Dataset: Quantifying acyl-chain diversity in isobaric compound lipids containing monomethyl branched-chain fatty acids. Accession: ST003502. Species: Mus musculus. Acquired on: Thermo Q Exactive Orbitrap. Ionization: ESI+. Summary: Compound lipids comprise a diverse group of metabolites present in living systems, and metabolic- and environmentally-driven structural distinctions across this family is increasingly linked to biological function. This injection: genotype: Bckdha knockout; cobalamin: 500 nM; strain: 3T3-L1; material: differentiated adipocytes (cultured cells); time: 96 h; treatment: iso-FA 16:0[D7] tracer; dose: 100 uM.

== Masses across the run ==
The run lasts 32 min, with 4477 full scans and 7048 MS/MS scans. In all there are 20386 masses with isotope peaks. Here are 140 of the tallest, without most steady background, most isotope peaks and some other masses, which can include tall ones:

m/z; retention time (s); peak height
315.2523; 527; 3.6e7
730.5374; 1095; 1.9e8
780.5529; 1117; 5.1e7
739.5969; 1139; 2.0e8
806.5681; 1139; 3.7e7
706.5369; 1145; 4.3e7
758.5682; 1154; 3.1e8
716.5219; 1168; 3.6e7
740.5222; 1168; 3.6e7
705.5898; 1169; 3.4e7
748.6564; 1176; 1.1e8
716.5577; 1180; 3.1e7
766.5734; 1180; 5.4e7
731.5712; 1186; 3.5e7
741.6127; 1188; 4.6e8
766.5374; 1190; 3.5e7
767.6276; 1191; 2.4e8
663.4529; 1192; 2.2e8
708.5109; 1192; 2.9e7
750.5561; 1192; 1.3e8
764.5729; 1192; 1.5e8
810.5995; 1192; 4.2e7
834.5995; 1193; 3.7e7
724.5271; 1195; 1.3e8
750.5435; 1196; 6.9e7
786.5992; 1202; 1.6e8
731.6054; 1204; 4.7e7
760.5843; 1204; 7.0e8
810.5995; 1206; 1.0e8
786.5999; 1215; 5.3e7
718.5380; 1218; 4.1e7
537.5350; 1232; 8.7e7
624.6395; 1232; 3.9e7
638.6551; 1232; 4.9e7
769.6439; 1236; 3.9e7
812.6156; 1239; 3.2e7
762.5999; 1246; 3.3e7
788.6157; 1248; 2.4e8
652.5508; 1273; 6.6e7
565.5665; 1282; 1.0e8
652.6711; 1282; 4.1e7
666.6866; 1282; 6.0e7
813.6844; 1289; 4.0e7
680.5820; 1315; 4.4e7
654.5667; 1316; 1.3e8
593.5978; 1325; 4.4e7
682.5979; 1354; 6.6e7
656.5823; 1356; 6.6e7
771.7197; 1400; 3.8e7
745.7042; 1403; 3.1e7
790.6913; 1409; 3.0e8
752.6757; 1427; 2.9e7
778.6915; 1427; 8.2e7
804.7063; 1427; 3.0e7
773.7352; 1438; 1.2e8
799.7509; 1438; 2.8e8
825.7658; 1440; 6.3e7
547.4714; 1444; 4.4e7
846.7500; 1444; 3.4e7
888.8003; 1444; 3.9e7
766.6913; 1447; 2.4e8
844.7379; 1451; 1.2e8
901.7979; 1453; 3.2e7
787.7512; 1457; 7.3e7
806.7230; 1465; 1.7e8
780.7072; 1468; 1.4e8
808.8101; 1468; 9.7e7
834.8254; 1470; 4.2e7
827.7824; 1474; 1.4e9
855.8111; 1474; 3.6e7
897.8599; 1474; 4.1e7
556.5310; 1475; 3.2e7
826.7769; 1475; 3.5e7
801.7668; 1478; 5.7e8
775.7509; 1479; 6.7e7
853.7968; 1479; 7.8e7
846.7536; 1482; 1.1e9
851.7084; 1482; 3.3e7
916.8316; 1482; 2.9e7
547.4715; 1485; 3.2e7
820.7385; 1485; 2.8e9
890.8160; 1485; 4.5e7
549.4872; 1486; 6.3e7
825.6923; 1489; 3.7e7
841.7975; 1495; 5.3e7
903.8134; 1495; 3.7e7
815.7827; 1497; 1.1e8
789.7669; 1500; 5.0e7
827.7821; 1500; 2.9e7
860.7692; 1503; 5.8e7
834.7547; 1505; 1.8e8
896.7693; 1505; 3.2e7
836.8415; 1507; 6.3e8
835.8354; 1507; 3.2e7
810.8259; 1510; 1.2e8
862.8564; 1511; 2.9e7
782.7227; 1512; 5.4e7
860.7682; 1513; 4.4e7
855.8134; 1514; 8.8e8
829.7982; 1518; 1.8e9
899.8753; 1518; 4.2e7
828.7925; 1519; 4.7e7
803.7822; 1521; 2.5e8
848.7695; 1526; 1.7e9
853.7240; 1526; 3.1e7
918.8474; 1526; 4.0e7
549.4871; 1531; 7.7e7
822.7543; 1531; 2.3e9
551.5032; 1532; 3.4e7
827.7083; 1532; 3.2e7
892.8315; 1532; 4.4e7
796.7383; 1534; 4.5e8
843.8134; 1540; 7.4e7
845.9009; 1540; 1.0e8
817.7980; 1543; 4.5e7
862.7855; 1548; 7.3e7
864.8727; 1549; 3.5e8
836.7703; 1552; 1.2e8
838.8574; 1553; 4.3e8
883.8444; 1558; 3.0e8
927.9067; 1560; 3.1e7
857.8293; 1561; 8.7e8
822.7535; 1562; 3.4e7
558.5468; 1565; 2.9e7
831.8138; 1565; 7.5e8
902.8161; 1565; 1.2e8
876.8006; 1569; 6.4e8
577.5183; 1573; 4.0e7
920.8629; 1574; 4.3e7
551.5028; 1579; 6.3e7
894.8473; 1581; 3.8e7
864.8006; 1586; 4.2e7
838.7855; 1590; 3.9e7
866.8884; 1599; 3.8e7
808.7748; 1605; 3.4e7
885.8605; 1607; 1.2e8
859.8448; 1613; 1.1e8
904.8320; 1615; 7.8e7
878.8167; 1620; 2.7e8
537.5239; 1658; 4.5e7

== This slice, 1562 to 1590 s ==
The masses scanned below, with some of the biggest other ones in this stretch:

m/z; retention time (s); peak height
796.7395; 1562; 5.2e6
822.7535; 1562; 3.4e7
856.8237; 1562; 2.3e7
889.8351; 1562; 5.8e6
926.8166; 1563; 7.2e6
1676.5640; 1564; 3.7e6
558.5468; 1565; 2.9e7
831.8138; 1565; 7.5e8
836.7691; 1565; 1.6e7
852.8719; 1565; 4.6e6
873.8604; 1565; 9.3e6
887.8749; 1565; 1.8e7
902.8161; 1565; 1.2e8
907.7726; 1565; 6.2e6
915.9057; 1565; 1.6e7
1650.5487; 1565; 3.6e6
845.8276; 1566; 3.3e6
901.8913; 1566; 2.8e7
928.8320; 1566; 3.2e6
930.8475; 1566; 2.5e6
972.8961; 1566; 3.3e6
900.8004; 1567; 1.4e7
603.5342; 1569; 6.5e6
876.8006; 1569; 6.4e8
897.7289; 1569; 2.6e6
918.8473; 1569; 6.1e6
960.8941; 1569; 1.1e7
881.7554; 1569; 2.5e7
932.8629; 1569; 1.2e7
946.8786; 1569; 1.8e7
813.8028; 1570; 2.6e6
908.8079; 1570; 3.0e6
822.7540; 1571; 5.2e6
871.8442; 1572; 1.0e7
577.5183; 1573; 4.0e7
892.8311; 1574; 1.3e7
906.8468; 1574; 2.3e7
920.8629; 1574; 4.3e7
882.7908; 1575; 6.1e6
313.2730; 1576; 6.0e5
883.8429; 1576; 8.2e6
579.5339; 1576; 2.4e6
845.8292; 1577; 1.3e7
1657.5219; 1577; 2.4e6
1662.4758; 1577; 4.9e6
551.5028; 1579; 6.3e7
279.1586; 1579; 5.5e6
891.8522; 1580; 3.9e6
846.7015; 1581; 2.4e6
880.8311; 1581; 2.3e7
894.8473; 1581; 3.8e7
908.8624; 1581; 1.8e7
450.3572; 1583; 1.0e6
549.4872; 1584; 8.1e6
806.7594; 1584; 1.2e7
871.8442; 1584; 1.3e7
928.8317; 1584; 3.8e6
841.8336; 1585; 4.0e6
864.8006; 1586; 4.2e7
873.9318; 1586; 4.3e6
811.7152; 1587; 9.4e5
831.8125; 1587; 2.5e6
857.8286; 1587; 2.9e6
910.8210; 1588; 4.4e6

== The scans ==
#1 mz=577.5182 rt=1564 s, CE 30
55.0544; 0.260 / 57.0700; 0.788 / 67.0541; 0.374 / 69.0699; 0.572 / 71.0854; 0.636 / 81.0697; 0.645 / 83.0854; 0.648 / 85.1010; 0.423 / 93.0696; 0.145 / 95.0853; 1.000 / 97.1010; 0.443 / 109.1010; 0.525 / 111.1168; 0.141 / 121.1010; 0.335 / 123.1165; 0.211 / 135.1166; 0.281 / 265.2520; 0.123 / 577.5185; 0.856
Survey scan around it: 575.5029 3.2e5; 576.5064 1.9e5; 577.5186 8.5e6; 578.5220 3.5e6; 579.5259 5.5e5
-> Ion formula C37H69O4+; adduct and structure open. Estimated probability 1.00. Likely class: Glycerolipids.
Peaks: 55.0544 = C4H7+; 57.0700 = C4H9+; 67.0541 = C5H7+; 69.0699 = C5H9+; 71.0854 = C5H11+; 81.0697 = C6H9+; 83.0854 = C6H11+; 85.1010 = C6H13+; 93.0696 = C7H9+; 95.0853 = C7H11+; 97.1010 = C7H13+; 109.1010 = C8H13+; 111.1168 = C8H15+; 121.1010 = C9H13+; 123.1165 = C9H15+; 135.1166 = C10H15+; 265.2520 = C18H33O+; 577.5185 = C37H69O4+ precursor

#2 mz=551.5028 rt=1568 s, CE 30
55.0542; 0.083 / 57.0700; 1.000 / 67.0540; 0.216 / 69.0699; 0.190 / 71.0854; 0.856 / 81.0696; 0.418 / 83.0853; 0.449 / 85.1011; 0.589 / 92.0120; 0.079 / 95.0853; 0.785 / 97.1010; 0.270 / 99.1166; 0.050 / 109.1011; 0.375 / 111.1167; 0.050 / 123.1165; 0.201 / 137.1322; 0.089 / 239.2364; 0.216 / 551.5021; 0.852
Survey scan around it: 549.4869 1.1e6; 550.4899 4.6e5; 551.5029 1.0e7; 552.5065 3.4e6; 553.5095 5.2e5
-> Ion formula C35H67O4+; adduct and structure open. Estimated probability 1.00. Likely class: Glycerolipids.
Peaks: 55.0542 = C4H7+; 57.0700 = C4H9+; 67.0540 = C5H7+; 69.0699 = C5H9+; 71.0854 = C5H11+; 81.0696 = C6H9+; 83.0853 = C6H11+; 85.1011 = C6H13+; 95.0853 = C7H11+; 97.1010 = C7H13+; 99.1166 = C7H15+; 109.1011 = C8H13+; 111.1167 = C8H15+; 123.1165 = C9H15+; 137.1322 = C10H17+; 239.2364 = C16H31O+; 551.5021 = C35H67O4+ precursor

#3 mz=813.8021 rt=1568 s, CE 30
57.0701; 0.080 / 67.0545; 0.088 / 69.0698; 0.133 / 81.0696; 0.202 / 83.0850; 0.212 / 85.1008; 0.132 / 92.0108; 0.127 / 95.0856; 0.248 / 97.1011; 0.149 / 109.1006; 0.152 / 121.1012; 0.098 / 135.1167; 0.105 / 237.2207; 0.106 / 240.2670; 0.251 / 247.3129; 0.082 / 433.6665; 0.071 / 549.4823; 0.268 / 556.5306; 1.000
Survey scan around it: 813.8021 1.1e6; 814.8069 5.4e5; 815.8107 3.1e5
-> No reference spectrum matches. No formula scored well. By mass alone: 135.1167 C10H15+, 121.1012 C9H13+, 109.1006 C8H13+, 97.1011 C7H13+, 95.0856 C7H11+, 85.1008 C6H13+, 83.0850 C6H11+, 81.0696 C6H9+, 69.0698 C5H9+, 67.0545 C5H7+, 57.0701 C4H9+.

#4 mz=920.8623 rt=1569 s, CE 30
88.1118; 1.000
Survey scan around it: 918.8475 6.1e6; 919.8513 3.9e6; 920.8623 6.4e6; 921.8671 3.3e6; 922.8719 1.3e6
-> Ion formula probably C58H114NO6+. Estimated probability 0.80.

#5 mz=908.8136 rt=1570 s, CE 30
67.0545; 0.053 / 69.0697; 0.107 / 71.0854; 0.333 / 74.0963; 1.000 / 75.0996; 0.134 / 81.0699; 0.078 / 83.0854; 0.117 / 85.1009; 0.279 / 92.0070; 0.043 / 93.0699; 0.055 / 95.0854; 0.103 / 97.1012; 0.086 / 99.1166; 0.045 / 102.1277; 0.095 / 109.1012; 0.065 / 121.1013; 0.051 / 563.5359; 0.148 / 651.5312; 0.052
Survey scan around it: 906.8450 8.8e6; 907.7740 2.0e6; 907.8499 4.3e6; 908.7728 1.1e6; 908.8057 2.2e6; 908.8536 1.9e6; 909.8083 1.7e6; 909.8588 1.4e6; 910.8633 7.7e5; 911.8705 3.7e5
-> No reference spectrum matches. No formula scored well. By mass alone: 121.1013 C9H13+, 109.1012 C8H13+, 102.1277 C6H16N+, 97.1012 C7H13+, 95.0854 C7H11+, 93.0699 C7H9+, 85.1009 C6H13+, 83.0854 C6H11+, 81.0699 C6H9+, 74.0963 C4H12N+, 71.0854 C5H11+, 69.0697 C5H9+, 67.0545 C5H7+. The spectrum may be mixed.

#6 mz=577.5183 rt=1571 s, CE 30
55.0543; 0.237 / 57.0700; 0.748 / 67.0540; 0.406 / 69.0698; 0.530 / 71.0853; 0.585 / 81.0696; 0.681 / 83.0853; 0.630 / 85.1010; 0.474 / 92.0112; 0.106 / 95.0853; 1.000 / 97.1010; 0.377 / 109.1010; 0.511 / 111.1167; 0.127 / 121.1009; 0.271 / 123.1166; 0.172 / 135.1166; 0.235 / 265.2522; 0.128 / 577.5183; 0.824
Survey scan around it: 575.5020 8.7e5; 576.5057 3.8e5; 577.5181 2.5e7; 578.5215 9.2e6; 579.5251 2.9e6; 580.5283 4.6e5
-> Ion formula C37H69O4+; adduct and structure open. Estimated probability 1.00. Likely class: Glycerolipids.
Peaks: 55.0543 = C4H7+; 57.0700 = C4H9+; 67.0540 = C5H7+; 69.0698 = C5H9+; 71.0853 = C5H11+; 81.0696 = C6H9+; 83.0853 = C6H11+; 85.1010 = C6H13+; 95.0853 = C7H11+; 97.1010 = C7H13+; 109.1010 = C8H13+; 111.1167 = C8H15+; 121.1009 = C9H13+; 123.1166 = C9H15+; 135.1166 = C10H15+; 265.2522 = C18H33O+; 577.5183 = C37H69O4+ precursor

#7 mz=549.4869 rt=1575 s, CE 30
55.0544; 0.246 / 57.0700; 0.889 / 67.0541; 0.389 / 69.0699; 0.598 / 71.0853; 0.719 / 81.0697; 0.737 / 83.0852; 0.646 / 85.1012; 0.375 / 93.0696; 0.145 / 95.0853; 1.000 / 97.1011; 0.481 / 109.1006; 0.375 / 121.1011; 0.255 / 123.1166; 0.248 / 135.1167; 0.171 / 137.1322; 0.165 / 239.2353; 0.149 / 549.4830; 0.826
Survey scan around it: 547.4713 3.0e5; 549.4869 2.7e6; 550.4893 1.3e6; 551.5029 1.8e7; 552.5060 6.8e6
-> The ion is best explained as C35H65O4+.
Peaks: 55.0544 = C4H7+; 57.0700 = C4H9+; 67.0541 = C5H7+; 69.0699 = C5H9+; 71.0853 = C5H11+; 81.0697 = C6H9+; 83.0852 = C6H11+; 85.1012 = C6H13+; 93.0696 = C7H9+; 95.0853 = C7H11+; 97.1011 = C7H13+; 109.1006 = C8H13+; 121.1011 = C9H13+; 123.1166 = C9H15+; 135.1167 = C10H15+; 137.1322 = C10H17+; 549.4830 = C35H65O4+ precursor

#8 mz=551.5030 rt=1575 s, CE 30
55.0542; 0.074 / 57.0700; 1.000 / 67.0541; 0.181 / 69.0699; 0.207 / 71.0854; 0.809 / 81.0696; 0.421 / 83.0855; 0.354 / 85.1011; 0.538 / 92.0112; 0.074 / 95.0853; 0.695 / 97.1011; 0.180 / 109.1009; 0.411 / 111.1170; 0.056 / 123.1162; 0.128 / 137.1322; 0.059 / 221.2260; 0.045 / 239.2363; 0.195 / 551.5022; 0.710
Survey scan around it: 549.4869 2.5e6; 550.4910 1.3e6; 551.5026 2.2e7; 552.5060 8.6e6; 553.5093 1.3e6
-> Ion formula C35H67O4+; adduct and structure open. Estimated probability 1.00. Likely class: Glycerolipids.
Peaks: 55.0542 = C4H7+; 57.0700 = C4H9+; 67.0541 = C5H7+; 69.0699 = C5H9+; 71.0854 = C5H11+; 81.0696 = C6H9+; 83.0855 = C6H11+; 85.1011 = C6H13+; 95.0853 = C7H11+; 97.1011 = C7H13+; 109.1009 = C8H13+; 111.1170 = C8H15+; 123.1162 = C9H15+; 137.1322 = C10H17+; 221.2260 = C16H29+; 239.2363 = C16H31O+; 551.5022 = C35H67O4+ precursor

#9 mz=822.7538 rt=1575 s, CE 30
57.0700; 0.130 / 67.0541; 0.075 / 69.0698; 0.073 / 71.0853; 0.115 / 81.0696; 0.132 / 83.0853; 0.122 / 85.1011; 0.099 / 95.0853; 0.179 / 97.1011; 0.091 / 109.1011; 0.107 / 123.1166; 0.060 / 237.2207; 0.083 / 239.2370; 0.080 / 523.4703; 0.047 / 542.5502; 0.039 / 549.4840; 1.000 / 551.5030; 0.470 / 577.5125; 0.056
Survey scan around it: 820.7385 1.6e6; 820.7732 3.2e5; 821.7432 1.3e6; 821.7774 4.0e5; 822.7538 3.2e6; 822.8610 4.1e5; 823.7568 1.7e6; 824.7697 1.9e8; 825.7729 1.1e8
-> Lipid: TG 48:1 (C51H96O6, [M+NH4]+).
Peaks: 57.0700 = C4H9+; 67.0541 = C5H7+; 69.0698 = C5H9+; 71.0853 = C5H11+; 81.0696 = C6H9+; 83.0853 = C6H11+; 85.1011 = C6H13+; 95.0853 = C7H11+; 97.1011 = C7H13+; 109.1011 = C8H13+; 123.1166 = C9H15+; 237.2207 = C16H29O+; 239.2370 = C16H31O+; 523.4703 = C33H63O4+; 551.5030 = C35H67O4+

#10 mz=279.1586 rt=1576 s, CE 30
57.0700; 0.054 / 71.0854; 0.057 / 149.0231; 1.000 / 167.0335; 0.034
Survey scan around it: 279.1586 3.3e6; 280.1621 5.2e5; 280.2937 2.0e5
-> Tentatively MEHP, CCCCC(CC)COC(=O)c1ccccc1C(=O)O (C16H22O4, [M+H]+). Estimated probability 0.66. Likely class: Benzene and substituted derivatives.
Peaks: 57.0700 = C4H9+; 71.0854 = C5H11+; 149.0231 = C8H5O3+ (loss of C8H18O)
Chance of each structure for C16H22O4 [M+H]+: 0.66 MEHP, CCCCC(CC)COC(=O)c1ccccc1C(=O)O; 0.04 Octyl hydrogen phthalate, CCCCCCCCOC(=O)c1ccccc1C(=O)O; 0.30 something else

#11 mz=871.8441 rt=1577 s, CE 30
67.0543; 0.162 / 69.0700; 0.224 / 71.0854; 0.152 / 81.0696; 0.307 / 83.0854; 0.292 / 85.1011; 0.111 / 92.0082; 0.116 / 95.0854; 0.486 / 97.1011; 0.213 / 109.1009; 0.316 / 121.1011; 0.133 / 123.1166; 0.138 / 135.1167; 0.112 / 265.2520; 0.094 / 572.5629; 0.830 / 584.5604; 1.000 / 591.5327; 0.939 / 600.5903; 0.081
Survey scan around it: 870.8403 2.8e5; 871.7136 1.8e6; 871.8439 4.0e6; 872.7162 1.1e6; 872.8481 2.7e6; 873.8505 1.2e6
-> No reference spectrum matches. No formula scored well. By mass alone: 135.1167 C10H15+, 123.1166 C9H15+, 121.1011 C9H13+, 109.1009 C8H13+, 97.1011 C7H13+, 95.0854 C7H11+, 85.1011 C6H13+, 83.0854 C6H11+, 81.0696 C6H9+, 71.0854 C5H11+, 69.0700 C5H9+, 67.0543 C5H7+.

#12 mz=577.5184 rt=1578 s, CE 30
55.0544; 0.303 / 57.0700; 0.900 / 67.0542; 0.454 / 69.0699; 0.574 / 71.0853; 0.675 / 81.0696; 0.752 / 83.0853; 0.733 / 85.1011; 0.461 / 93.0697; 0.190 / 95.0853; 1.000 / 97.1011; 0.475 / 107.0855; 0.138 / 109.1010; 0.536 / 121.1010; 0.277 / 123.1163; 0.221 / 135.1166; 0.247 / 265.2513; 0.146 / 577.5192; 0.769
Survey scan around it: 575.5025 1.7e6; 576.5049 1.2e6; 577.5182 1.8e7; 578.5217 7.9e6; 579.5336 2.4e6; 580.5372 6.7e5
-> Ion formula C37H69O4+; adduct and structure open. Estimated probability 1.00. Likely class: Glycerolipids.
Peaks: 55.0544 = C4H7+; 57.0700 = C4H9+; 67.0542 = C5H7+; 69.0699 = C5H9+; 71.0853 = C5H11+; 81.0696 = C6H9+; 83.0853 = C6H11+; 85.1011 = C6H13+; 93.0697 = C7H9+; 95.0853 = C7H11+; 97.1011 = C7H13+; 107.0855 = C8H11+; 109.1010 = C8H13+; 121.1010 = C9H13+; 123.1163 = C9H15+; 135.1166 = C10H15+; 265.2513 = C18H33O+; 577.5192 = C37H69O4+ precursor

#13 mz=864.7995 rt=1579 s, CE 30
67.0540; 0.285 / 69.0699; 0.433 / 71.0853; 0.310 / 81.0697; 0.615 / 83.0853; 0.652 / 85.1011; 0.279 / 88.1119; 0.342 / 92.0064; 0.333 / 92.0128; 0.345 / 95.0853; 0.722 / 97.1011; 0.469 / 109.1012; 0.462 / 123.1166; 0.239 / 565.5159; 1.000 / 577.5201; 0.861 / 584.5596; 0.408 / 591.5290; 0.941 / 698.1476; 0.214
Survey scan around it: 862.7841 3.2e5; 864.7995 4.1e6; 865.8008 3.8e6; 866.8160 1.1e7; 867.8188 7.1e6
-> Ion formula C54H106NO6+; adduct and structure open. Estimated probability 1.00. Likely class: Glycerolipids.
Peaks: 67.0540 = C5H7+; 69.0699 = C5H9+; 71.0853 = C5H11+; 81.0697 = C6H9+; 83.0853 = C6H11+; 85.1011 = C6H13+; 95.0853 = C7H11+; 97.1011 = C7H13+; 109.1012 = C8H13+; 123.1166 = C9H15+; 565.5159 = C36H69O4+; 577.5201 = C37H69O4+; 584.5596 = C36H74NO4+

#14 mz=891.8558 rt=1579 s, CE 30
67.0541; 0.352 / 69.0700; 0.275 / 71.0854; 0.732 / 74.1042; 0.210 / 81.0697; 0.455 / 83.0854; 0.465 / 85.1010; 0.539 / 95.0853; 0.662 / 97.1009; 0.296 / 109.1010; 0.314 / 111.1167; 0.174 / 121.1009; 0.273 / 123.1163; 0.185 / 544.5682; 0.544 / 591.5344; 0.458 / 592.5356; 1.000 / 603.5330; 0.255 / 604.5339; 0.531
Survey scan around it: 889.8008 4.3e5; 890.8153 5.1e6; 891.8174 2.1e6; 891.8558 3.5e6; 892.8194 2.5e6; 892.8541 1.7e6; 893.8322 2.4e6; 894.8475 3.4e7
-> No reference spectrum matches. No formula scored well. By mass alone: 123.1163 C9H15+, 121.1009 C9H13+, 111.1167 C8H15+, 109.1010 C8H13+, 97.1009 C7H13+, 95.0853 C7H11+, 85.1010 C6H13+, 83.0854 C6H11+, 81.0697 C6H9+, 71.0854 C5H11+, 69.0700 C5H9+, 67.0541 C5H7+.

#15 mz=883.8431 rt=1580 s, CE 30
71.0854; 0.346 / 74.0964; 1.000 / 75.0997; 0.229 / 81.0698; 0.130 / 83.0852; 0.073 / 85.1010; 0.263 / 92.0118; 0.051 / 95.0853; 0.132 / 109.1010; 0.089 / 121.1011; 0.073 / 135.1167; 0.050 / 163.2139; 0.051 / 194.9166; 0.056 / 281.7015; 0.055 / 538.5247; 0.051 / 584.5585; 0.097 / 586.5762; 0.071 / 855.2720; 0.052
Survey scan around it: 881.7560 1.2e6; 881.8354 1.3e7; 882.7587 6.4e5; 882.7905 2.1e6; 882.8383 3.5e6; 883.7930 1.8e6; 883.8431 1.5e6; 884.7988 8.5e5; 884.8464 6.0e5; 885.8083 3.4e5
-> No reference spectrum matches. No formula scored well. By mass alone: 121.1011 C9H13+, 109.1010 C8H13+, 95.0853 C7H11+, 85.1010 C6H13+, 83.0852 C6H11+, 81.0698 C6H9+, 74.0964 C4H12N+, 71.0854 C5H11+. The spectrum may be mixed.

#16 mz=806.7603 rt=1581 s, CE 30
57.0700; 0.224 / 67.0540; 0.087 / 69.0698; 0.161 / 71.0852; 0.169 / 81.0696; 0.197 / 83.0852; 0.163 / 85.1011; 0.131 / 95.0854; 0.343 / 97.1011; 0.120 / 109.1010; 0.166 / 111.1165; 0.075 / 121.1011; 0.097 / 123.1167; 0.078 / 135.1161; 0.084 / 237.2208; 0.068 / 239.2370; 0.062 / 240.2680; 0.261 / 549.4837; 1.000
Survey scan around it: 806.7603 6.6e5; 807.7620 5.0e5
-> Ion formula C51H100NO5+; adduct and structure open. Estimated probability 0.99. Likely class: Glycerolipids.
Peaks: 57.0700 = C4H9+; 67.0540 = C5H7+; 69.0698 = C5H9+; 71.0852 = C5H11+; 81.0696 = C6H9+; 83.0852 = C6H11+; 85.1011 = C6H13+; 95.0854 = C7H11+; 97.1011 = C7H13+; 109.1010 = C8H13+; 111.1165 = C8H15+; 121.1011 = C9H13+; 123.1167 = C9H15+; 135.1161 = C10H15+; 237.2208 = C16H29O+; 239.2370 = C16H31O+; 240.2680 = C16H34N+

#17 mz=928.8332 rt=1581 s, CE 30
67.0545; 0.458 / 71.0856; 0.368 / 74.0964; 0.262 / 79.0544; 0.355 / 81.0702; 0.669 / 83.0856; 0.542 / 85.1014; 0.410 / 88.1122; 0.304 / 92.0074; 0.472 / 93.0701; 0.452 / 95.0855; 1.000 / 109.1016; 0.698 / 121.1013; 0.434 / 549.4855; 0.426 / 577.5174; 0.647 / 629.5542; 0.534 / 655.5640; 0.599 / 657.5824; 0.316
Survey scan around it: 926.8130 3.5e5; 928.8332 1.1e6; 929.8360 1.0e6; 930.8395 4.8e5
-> Ion formula probably C59H110NO6+. Estimated probability 0.84.
Peaks: 67.0545 = C5H7+; 71.0856 = C5H11+; 79.0544 = C6H7+; 81.0702 = C6H9+; 83.0856 = C6H11+; 85.1014 = C6H13+; 93.0701 = C7H9+; 95.0855 = C7H11+; 109.1016 = C8H13+; 121.1013 = C9H13+; 549.4855 = C35H65O4+; 577.5174 = C37H69O4+; 655.5640 = C43H75O4+; 657.5824 = C43H77O4+

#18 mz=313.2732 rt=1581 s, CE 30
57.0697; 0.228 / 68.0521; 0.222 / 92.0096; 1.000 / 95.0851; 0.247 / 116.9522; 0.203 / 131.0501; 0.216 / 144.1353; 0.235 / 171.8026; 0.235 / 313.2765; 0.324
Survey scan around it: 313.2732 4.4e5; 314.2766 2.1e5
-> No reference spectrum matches. No formula scored well. By mass alone: 95.0851 C7H11+, 57.0697 C4H9+.

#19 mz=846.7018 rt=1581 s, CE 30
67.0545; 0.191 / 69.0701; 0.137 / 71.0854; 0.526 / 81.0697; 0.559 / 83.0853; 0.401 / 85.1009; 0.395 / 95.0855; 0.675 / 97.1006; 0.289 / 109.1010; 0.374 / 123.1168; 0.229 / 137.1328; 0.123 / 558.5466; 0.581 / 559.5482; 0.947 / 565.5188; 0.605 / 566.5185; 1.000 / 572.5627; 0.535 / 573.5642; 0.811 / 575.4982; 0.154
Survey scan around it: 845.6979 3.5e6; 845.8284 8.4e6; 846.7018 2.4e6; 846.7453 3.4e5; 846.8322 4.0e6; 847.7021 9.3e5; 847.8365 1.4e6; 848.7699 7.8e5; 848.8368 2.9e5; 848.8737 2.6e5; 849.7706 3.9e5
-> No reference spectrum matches. No formula scored well. By mass alone: 137.1328 C10H17+, 123.1168 C9H15+, 109.1010 C8H13+, 97.1006 C7H13+, 95.0855 C7H11+, 85.1009 C6H13+, 83.0853 C6H11+, 81.0697 C6H9+, 71.0854 C5H11+, 69.0701 C5H9+, 67.0545 C5H7+. The spectrum may be mixed.

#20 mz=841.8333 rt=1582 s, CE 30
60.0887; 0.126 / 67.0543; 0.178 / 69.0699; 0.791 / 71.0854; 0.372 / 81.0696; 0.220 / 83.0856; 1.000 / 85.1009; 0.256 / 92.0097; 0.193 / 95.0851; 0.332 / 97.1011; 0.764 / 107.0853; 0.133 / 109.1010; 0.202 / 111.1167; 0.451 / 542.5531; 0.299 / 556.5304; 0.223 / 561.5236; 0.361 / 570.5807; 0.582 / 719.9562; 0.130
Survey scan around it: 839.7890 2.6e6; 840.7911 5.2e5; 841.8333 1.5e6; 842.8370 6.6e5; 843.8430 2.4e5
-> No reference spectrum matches. No formula scored well. By mass alone: 111.1167 C8H15+, 109.1010 C8H13+, 107.0853 C8H11+, 97.1011 C7H13+, 95.0851 C7H11+, 85.1009 C6H13+, 83.0856 C6H11+, 81.0696 C6H9+, 71.0854 C5H11+, 69.0699 C5H9+, 67.0543 C5H7+.

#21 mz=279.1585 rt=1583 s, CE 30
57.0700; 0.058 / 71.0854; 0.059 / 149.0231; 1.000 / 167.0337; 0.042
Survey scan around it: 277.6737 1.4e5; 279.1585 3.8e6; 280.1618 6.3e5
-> Tentatively MEHP, CCCCC(CC)COC(=O)c1ccccc1C(=O)O (C16H22O4, [M+H]+). Estimated probability 0.67. Likely class: Benzene and substituted derivatives.
Peaks: 57.0700 = C4H9+; 71.0854 = C5H11+; 149.0231 = C8H5O3+ (loss of C8H18O); 167.0337 = C8H7O4+ (loss of C8H16)
Chance of each structure for C16H22O4 [M+H]+: 0.67 MEHP, CCCCC(CC)COC(=O)c1ccccc1C(=O)O; 0.04 Octyl hydrogen phthalate, CCCCCCCCOC(=O)c1ccccc1C(=O)O; 0.29 something else

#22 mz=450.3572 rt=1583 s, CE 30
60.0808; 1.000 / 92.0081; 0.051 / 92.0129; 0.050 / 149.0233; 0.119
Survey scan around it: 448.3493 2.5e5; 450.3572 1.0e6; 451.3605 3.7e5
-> Ion formula C27H48NO4+; adduct and structure open. A better scan would help confirm this. Estimated probability 0.95.
Peaks: 60.0808 = C3H10N+; 149.0233 = C8H5O3+

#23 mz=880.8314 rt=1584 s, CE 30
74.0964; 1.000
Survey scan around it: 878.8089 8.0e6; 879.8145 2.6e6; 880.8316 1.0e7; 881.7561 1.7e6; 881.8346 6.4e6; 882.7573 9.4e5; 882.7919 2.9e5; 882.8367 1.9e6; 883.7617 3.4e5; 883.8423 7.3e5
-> Ion formula C55H110NO6+; adduct and structure open. Estimated probability 0.98. Likely class: Glycerolipids. A better scan would help confirm this.

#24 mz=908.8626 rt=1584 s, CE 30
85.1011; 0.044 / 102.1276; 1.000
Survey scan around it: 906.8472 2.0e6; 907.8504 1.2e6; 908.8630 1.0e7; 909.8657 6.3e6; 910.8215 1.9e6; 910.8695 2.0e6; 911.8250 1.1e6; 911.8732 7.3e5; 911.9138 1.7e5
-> Ion formula probably C57H114NO6+. Estimated probability 0.79.
Peaks: 85.1011 = C6H13+

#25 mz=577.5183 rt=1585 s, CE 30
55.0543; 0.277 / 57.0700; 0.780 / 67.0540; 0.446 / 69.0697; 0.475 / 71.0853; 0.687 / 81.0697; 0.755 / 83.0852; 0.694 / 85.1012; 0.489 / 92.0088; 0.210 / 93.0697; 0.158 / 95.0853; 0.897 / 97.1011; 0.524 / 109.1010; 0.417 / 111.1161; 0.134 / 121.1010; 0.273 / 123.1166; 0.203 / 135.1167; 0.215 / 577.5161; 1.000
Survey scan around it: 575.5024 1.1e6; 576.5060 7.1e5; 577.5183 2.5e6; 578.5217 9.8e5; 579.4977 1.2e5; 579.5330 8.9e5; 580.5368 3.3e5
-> Ion formula C37H69O4+; adduct and structure open. Estimated probability 1.00. Likely class: Glycerolipids.
Peaks: 55.0543 = C4H7+; 57.0700 = C4H9+; 67.0540 = C5H7+; 69.0697 = C5H9+; 71.0853 = C5H11+; 81.0697 = C6H9+; 83.0852 = C6H11+; 85.1012 = C6H13+; 93.0697 = C7H9+; 95.0853 = C7H11+; 97.1011 = C7H13+; 109.1010 = C8H13+; 111.1161 = C8H15+; 121.1010 = C9H13+; 123.1166 = C9H15+; 135.1167 = C10H15+; 577.5161 = C37H69O4+ precursor

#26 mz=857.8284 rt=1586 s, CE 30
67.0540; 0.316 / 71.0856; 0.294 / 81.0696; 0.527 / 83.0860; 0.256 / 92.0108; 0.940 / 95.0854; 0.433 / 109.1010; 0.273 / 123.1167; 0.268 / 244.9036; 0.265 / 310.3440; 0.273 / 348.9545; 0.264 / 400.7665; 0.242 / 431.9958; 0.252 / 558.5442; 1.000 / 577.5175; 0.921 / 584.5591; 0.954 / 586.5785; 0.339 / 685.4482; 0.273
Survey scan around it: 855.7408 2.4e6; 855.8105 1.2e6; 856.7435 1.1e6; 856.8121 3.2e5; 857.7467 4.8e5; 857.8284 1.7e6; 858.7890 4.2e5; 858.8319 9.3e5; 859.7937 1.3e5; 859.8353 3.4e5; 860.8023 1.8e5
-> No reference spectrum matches. No formula scored well. By mass alone: 123.1167 C9H15+, 109.1010 C8H13+, 95.0854 C7H11+, 83.0860 C6H11+, 81.0696 C6H9+, 71.0856 C5H11+, 67.0540 C5H7+.

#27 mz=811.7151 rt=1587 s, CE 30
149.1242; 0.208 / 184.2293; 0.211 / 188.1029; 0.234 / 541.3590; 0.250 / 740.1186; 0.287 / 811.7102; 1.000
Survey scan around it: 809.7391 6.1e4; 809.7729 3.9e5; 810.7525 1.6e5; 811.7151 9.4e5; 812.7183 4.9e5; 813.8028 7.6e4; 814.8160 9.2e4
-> Ion formula C51H96NaO5+; adduct and structure open. This ion alone may not settle the call.

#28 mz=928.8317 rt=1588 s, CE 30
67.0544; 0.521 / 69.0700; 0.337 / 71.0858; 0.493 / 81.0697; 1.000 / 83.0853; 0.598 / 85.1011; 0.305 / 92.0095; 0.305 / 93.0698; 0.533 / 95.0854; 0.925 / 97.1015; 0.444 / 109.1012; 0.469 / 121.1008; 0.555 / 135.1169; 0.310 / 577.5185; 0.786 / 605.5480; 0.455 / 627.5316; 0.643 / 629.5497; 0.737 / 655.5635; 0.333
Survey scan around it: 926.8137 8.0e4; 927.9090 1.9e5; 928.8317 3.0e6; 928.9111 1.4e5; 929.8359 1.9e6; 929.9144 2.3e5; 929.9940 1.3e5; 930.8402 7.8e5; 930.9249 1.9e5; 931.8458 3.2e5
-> Ion formula C59H110NO6+; adduct and structure open. Estimated probability 1.00. Likely class: Glycerolipids.
Peaks: 67.0544 = C5H7+; 69.0700 = C5H9+; 71.0858 = C5H11+; 81.0697 = C6H9+; 83.0853 = C6H11+; 85.1011 = C6H13+; 93.0698 = C7H9+; 95.0854 = C7H11+; 97.1015 = C7H13+; 109.1012 = C8H13+; 121.1008 = C9H13+; 135.1169 = C10H15+; 577.5185 = C37H69O4+; 605.5480 = C39H73O4+; 627.5316 = C41H71O4+; 629.5497 = C41H73O4+; 655.5635 = C43H75O4+

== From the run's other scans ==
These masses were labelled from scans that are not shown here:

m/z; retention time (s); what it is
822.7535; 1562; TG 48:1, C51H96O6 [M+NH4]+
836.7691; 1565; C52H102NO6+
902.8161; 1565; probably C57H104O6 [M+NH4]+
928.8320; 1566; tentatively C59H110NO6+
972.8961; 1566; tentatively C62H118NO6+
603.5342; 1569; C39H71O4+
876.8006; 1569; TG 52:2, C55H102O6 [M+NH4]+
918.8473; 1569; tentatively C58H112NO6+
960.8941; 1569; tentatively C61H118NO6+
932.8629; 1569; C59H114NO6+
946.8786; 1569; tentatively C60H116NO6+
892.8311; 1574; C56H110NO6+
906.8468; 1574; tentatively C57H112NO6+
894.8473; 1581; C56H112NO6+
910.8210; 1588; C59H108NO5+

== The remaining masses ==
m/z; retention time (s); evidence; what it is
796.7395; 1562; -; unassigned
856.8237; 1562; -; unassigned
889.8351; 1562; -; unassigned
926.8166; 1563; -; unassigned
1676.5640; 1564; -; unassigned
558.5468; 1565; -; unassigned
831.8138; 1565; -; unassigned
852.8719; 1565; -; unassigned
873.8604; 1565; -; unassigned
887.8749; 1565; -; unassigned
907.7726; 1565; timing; probably [M+Na]+ of the molecule that gives 902.8161 (C57H104O6)
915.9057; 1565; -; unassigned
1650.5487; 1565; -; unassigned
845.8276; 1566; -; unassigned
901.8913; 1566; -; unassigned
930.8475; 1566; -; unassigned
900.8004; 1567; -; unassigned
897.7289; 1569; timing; probably [M+K]+ of the molecule that gives 876.8006 (TG 52:2)
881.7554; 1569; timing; probably [M+Na]+ of the molecule that gives 876.8006 (TG 52:2)
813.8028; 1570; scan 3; unassigned
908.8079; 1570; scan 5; unassigned
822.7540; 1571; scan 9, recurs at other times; TG 48:1, C51H96O6 [M+NH4]+ (perhaps background, or a peak's tail)
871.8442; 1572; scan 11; unassigned
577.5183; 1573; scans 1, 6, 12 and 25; C37H69O4+
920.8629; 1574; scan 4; tentatively C58H114NO6+
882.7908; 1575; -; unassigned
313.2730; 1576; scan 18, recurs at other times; unassigned (perhaps background, or a peak's tail)
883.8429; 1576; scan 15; unassigned
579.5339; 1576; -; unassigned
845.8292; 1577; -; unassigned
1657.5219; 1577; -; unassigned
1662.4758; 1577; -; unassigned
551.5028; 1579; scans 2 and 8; C35H67O4+
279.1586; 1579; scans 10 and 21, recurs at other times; tentatively MEHP, C16H22O4 [M+H]+, usually a lab contaminant (perhaps background, or a peak's tail)
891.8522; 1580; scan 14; unassigned
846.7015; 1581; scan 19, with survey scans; probably an isotope peak of 845.6981
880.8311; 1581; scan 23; probably C55H110NO6+
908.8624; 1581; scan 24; tentatively C57H114NO6+
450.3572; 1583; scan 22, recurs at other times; probably C27H48NO4+ (perhaps background, or a peak's tail)
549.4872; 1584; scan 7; C35H65O4+
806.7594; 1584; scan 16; C51H100NO5+
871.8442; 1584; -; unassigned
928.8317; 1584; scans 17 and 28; tentatively C59H110NO6+
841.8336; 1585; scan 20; unassigned
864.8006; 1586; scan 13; C54H106NO6+
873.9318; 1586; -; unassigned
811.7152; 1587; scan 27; probably C51H96NaO5+
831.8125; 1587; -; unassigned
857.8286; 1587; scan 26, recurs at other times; unassigned (perhaps background, or a peak's tail)

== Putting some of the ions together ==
- At 1565 s, 2 masses probably come from one molecule, C57H104O6: 902.8161 [M+NH4]+ and 907.7726 [M+Na]+.
- At 1569 s, 3 masses probably come from one molecule, TG 52:2 (C55H102O6): 876.8006 [M+NH4]+, 881.7554 [M+Na]+ and 897.7289 [M+K]+.